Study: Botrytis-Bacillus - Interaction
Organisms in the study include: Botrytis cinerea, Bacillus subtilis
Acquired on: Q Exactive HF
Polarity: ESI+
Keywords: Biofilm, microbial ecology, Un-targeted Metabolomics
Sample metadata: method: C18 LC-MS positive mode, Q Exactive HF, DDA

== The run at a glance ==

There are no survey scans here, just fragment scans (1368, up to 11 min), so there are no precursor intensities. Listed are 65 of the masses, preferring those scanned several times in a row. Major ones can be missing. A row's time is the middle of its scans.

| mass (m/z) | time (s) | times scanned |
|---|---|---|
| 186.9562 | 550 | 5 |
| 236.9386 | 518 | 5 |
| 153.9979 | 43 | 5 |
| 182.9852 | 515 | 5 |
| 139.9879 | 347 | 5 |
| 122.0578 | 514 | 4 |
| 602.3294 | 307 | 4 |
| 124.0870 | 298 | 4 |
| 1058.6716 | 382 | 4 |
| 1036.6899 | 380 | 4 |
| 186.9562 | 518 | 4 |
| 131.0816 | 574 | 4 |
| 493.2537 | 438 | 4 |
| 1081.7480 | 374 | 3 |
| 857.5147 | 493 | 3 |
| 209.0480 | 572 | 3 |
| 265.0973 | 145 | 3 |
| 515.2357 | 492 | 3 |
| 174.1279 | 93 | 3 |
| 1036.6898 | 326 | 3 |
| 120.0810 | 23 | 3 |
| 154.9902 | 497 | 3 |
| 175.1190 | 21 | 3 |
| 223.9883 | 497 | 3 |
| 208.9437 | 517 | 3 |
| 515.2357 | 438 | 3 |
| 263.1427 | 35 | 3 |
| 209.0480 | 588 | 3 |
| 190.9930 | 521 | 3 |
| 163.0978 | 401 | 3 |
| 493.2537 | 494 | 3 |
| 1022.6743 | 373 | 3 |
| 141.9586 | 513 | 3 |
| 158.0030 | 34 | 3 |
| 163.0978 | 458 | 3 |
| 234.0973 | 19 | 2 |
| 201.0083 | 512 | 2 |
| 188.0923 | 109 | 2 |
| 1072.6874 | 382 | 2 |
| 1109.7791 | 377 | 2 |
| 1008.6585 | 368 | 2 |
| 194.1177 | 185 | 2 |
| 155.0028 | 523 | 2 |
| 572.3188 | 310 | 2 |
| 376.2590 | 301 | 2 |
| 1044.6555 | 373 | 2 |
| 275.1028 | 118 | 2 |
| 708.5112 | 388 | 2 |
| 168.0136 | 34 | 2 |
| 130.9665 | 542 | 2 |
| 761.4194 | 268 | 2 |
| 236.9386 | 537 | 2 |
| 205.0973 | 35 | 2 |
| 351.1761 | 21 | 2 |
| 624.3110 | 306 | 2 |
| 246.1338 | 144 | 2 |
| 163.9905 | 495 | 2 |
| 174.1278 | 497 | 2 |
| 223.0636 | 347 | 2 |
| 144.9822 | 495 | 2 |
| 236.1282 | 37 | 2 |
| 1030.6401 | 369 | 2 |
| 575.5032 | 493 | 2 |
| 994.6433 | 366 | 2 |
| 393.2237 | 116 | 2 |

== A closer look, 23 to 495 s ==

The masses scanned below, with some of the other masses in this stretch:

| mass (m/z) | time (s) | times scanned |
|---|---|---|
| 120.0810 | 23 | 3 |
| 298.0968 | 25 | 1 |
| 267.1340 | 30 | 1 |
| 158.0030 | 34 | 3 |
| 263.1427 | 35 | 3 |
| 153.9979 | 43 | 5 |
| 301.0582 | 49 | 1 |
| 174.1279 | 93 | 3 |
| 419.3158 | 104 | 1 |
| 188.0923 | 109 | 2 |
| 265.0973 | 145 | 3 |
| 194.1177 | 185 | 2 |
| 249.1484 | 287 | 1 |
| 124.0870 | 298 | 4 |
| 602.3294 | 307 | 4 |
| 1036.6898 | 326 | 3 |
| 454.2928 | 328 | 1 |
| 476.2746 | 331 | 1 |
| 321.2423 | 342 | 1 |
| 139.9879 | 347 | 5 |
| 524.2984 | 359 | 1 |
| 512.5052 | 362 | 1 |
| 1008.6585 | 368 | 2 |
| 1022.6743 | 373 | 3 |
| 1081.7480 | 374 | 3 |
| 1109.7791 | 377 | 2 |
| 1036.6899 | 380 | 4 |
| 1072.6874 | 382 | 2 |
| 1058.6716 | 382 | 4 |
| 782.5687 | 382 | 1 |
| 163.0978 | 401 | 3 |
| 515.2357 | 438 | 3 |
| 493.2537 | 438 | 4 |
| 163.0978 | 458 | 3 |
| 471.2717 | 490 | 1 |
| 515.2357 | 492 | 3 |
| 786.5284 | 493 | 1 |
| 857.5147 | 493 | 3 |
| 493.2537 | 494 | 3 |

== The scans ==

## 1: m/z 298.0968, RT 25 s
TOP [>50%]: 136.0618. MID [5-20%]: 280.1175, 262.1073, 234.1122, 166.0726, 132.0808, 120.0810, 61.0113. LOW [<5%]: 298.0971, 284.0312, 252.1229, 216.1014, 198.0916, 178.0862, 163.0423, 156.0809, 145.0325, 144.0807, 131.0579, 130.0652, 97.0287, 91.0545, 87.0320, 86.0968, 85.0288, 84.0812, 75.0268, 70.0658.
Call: Formula C11H15N5O3S, ion [M+H]+. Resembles 5'-methylthioadenosine (CSCC1OC(n2cnc3c(N)ncnc32)C(O)C1O) but not peak for peak; possibly an isomer.
Peak assignments: m/z 61.0113 C2H5S+ | m/z 75.0268 C3H7S+ | m/z 97.0287 C5H5O2+ | m/z 136.0618 C5H6N5+ loss of C6H10O3S | m/z 145.0325 C6H9O2S+ loss of C5H7N5O | m/z 163.0423 C6H11O3S+ loss of C5H5N5 | m/z 298.0971 C11H16N5O3S+ (precursor)

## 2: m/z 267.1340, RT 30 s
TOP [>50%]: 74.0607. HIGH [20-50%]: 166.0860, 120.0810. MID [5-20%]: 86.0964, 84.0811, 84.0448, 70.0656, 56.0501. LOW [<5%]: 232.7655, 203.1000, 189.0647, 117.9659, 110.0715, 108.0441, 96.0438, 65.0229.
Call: [M+H]+ of C13H18N2O4: H-Thr-Phe-OH, CC(O)C(N)C(=O)NC(Cc1ccccc1)C(=O)O, or an isomer much like it. (p = 0.93). Class: Carboxylic acids and derivatives.
Peak assignments: m/z 56.0501 C3H6N+ | m/z 70.0656 C4H8N+ loss of C9H11NO4 | m/z 74.0607 C3H8NO+ loss of C10H11NO3 | m/z 84.0448 C4H6NO+ loss of C9H13NO3 | m/z 84.0811 C5H10N+ loss of C8H9NO4 | m/z 86.0964 C5H12N+ loss of C8H7NO4 | m/z 96.0438 C5H6NO+ loss of C8H13NO3 | m/z 108.0441 C6H6NO+ loss of C7H13NO3 | m/z 120.0810 C8H10N+ loss of C5H9NO4 | m/z 166.0860 C9H12NO2+ loss of C4H7NO2

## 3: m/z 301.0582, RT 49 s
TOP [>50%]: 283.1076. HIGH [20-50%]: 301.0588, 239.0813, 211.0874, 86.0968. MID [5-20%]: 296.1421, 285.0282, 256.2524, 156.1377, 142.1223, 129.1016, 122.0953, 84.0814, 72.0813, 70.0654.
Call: Small ions: 86.0968 C5H12N+, 84.0814 C5H10N+, 72.0813 C4H10N+, 70.0654 C4H8N+. Commonly read as 86.0968 (leucine or isoleucine immonium), though other structures fit.

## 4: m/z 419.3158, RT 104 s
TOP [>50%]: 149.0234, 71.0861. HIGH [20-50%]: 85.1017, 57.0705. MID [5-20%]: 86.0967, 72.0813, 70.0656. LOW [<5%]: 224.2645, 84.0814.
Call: Ion C26H43O4+; neutral C26H42O4, RDBE 6; structure open.
Peak assignments: m/z 57.0705 C4H9+ | m/z 71.0861 C5H11+ | m/z 85.1017 C6H13+ | m/z 149.0234 C8H5O3+

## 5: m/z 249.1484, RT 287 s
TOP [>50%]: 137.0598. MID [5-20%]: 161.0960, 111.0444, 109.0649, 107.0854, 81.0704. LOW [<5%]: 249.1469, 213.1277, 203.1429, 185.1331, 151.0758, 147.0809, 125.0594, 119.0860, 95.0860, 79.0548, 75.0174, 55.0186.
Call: Composition C15H21O3+; not identified further. (p = 1.00).
Peak assignments: m/z 79.0548 C6H7+ loss of C9H14O3 | m/z 81.0704 C6H9+ loss of C9H12O3 | m/z 107.0854 C8H11+ loss of C7H10O3 | m/z 109.0649 C7H9O+ loss of C8H12O2 | m/z 111.0444 C6H7O2+ loss of C9H14O | m/z 137.0598 C8H9O2+ loss of C7H12O | m/z 161.0960 C11H13O+ loss of C4H8O2 | m/z 249.1469 C15H21O3+ (precursor)

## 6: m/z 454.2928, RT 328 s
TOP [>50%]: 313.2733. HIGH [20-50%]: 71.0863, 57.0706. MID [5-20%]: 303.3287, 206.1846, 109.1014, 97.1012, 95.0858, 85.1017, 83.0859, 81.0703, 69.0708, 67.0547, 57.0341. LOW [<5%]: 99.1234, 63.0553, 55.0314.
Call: Fragments are those of a lysophosphatidylethanolamine. Mass fits LPE 16:0, C21H44NO7P, as [M+H]+.
Peak assignments: m/z 57.0341 C3H5O+ | m/z 57.0706 C4H9+ | m/z 67.0547 C5H7+ | m/z 69.0708 C5H9+ | m/z 71.0863 C5H11+ | m/z 81.0703 C6H9+ | m/z 83.0859 C6H11+ | m/z 85.1017 C6H13+ | m/z 95.0858 C7H11+ | m/z 97.1012 C7H13+ | m/z 109.1014 C8H13+

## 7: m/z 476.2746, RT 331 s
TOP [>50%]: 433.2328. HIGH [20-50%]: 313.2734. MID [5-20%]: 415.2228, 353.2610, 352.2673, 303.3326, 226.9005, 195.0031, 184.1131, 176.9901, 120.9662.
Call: Elutes with scan 6, and together they fit one molecule, C21H44NO7P, as [M+H]+ there and [M+Na]+ here. LPE 16:0, C21H44NO7P, [M+Na]+ (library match).
Peak assignments: m/z 195.0031 C3H9NaO6P+ | m/z 415.2228 C19H37NaO6P+ loss of C2H7NO | m/z 433.2328 C19H39NaO7P+ loss of C2H5N

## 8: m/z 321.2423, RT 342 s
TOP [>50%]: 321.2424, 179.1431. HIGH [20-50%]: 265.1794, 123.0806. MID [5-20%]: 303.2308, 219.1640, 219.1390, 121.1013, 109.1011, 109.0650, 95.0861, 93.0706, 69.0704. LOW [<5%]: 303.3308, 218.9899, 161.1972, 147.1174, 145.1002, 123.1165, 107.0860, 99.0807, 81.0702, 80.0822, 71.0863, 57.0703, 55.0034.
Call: Composition C20H33O3+; not identified further. (p = 1.00).
Peak assignments: m/z 69.0704 C5H9+ | m/z 81.0702 C6H9+ | m/z 93.0706 C7H9+ | m/z 95.0861 C7H11+ | m/z 109.0650 C7H9O+ | m/z 109.1011 C8H13+ | m/z 121.1013 C9H13+ | m/z 123.0806 C8H11O+ loss of C12H22O2 | m/z 179.1431 C12H19O+ loss of C8H14O2 | m/z 219.1390 C14H19O2+ loss of C6H14O | m/z 265.1794 C16H25O3+ loss of C4H8 | m/z 321.2424 C20H33O3+ (precursor)

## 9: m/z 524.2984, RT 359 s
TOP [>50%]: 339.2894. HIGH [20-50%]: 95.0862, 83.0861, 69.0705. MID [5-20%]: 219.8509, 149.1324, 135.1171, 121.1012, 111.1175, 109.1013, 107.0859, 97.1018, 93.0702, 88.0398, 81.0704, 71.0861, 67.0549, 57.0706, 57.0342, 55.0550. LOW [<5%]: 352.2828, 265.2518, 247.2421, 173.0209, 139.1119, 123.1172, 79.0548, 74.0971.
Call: Composition C24H47NO9P+; not identified further. (p = 1.00).
Peak assignments: m/z 55.0550 C4H7+ | m/z 57.0342 C3H5O+ | m/z 57.0706 C4H9+ | m/z 67.0549 C5H7+ | m/z 69.0705 C5H9+ | m/z 71.0861 C5H11+ | m/z 79.0548 C6H7+ | m/z 81.0704 C6H9+ | m/z 83.0861 C6H11+ | m/z 88.0398 C3H6NO2+ | m/z 93.0702 C7H9+ | m/z 95.0862 C7H11+ | m/z 97.1018 C7H13+ | m/z 107.0859 C8H11+ | m/z 109.1013 C8H13+ | m/z 111.1175 C8H15+ | m/z 121.1012 C9H13+ | m/z 135.1171 C10H15+ | m/z 149.1324 C11H17+ | m/z 247.2421 C18H31+ | m/z 339.2894 C21H39O3+ loss of C3H8NO6P

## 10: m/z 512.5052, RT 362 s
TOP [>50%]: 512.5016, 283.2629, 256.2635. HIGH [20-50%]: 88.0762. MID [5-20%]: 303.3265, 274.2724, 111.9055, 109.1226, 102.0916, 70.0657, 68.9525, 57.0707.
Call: Ranked ion formulas (unconfirmed): C32H66NO3+, score 0.47. Small ions: 102.0916 C5H12NO+, 88.0762 C4H10NO+, 70.0657 C4H8N+.

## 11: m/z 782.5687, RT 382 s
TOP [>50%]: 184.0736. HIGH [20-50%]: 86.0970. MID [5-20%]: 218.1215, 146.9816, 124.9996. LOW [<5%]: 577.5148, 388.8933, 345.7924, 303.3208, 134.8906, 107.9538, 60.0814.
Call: Tentative composition C42H82NNaO8P+. This scan alone may not settle the call. (p = 0.80).
Peak assignments: m/z 86.0970 C5H12N+ | m/z 146.9816 C2H5NaO4P+

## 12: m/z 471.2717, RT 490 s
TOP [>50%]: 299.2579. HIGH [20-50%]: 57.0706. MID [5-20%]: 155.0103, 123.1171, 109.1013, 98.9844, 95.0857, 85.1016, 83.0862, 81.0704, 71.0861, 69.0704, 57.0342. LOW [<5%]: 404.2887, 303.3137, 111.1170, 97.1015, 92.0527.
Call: Probably LPG 15:0, C21H43O9P, as [M+H]+. (p = 0.88).
Peak assignments: m/z 57.0342 C3H5O+ | m/z 57.0706 C4H9+ | m/z 69.0704 C5H9+ | m/z 71.0861 C5H11+ | m/z 81.0704 C6H9+ | m/z 83.0862 C6H11+ | m/z 85.1016 C6H13+ | m/z 95.0857 C7H11+ | m/z 97.1015 C7H13+ | m/z 98.9844 H4O4P+ | m/z 109.1013 C8H13+ | m/z 123.1171 C9H15+ | m/z 155.0103 C3H8O5P+ | m/z 299.2579 C18H35O3+ loss of C3H9O6P

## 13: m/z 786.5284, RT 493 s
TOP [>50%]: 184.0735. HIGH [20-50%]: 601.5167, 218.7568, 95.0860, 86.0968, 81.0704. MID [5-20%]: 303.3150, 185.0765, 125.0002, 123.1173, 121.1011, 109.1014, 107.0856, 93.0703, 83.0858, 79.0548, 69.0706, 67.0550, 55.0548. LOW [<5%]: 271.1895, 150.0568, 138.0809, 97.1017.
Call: Likely formula C42H76NO10P ([M+H]+, ion C42H77NO10P+). (p = 0.96).
Peak assignments: m/z 55.0548 C4H7+ | m/z 67.0550 C5H7+ | m/z 69.0706 C5H9+ | m/z 79.0548 C6H7+ | m/z 81.0704 C6H9+ | m/z 83.0858 C6H11+ | m/z 86.0968 C5H12N+ | m/z 93.0703 C7H9+ | m/z 95.0860 C7H11+ | m/z 97.1017 C7H13+ | m/z 107.0856 C8H11+ | m/z 109.1014 C8H13+ | m/z 121.1011 C9H13+ | m/z 123.1173 C9H15+ | m/z 125.0002 C2H6O4P+ | m/z 184.0735 C5H15NO4P+

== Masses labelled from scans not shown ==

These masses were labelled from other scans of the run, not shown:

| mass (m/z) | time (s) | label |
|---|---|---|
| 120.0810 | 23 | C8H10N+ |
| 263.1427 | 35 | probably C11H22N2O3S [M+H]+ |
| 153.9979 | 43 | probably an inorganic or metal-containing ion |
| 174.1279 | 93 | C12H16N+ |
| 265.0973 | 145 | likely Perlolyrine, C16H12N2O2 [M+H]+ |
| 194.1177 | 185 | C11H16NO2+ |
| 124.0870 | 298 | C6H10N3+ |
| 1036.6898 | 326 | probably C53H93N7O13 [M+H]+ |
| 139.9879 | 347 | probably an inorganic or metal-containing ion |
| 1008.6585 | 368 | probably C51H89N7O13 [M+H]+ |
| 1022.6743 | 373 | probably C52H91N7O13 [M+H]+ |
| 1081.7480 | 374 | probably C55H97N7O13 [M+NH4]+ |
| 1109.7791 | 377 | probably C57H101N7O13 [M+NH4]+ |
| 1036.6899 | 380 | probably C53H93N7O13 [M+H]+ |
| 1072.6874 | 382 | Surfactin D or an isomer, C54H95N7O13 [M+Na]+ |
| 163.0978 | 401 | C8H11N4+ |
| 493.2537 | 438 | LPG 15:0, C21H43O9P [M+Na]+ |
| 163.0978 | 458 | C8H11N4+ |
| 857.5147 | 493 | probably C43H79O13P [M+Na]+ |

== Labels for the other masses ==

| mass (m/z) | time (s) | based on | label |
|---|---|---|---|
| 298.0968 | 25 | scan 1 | tentatively 5'-methylthioadenosine or an isomer, C11H15N5O3S [M+H]+ |
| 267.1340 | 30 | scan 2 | H-Thr-Phe-OH or an isomer, C13H18N2O4 [M+H]+ |
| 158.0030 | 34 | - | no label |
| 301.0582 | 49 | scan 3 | no label |
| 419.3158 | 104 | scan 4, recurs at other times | C26H43O4+ (perhaps background, or a peak's tail) |
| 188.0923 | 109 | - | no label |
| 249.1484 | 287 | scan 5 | C15H21O3+ |
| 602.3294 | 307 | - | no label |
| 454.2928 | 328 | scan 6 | LPE 16:0, C21H44NO7P [M+H]+ |
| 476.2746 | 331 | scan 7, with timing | probably [M+Na]+ of the molecule that gives 454.2928 (LPE 16:0) |
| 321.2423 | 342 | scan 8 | C20H33O3+ |
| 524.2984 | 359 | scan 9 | C24H47NO9P+ |
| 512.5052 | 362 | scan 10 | no label |
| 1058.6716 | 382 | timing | probably [M+Na]+ of the molecule that gives 1036.6899 (C53H93N7O13) |
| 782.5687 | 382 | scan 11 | tentatively C42H82NNaO8P+ |
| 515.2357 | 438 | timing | probably [M+2Na-H]+ of the molecule that gives 493.2537 (LPG 15:0) |
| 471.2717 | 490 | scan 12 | likely LPG 15:0, C21H43O9P [M+H]+ |
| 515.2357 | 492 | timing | probably [M+2Na-H]+ of the molecule that gives 471.2717 (likely LPG 15:0) |
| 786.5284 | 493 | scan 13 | probably C42H76NO10P [M+H]+ |
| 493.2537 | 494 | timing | probably [M+Na]+ of the molecule that gives 471.2717 (likely LPG 15:0) |

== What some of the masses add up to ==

- At 328 s, 2 masses probably come from one molecule, LPE 16:0 (C21H44NO7P): 454.2928 [M+H]+ and 476.2746 [M+Na]+.
- At 380 s, 2 masses probably come from one molecule, C53H93N7O13: 1036.6899 [M+H]+ and 1058.6716 [M+Na]+.
- At 438 s, 2 masses probably come from one molecule, LPG 15:0 (C21H43O9P): 493.2537 [M+Na]+ and 515.2357 [M+2Na-H]+.
- At 490 s, 3 masses probably come from one molecule, likely LPG 15:0 (C21H43O9P): 471.2717 [M+H]+, 493.2537 [M+Na]+ and 515.2357 [M+2Na-H]+.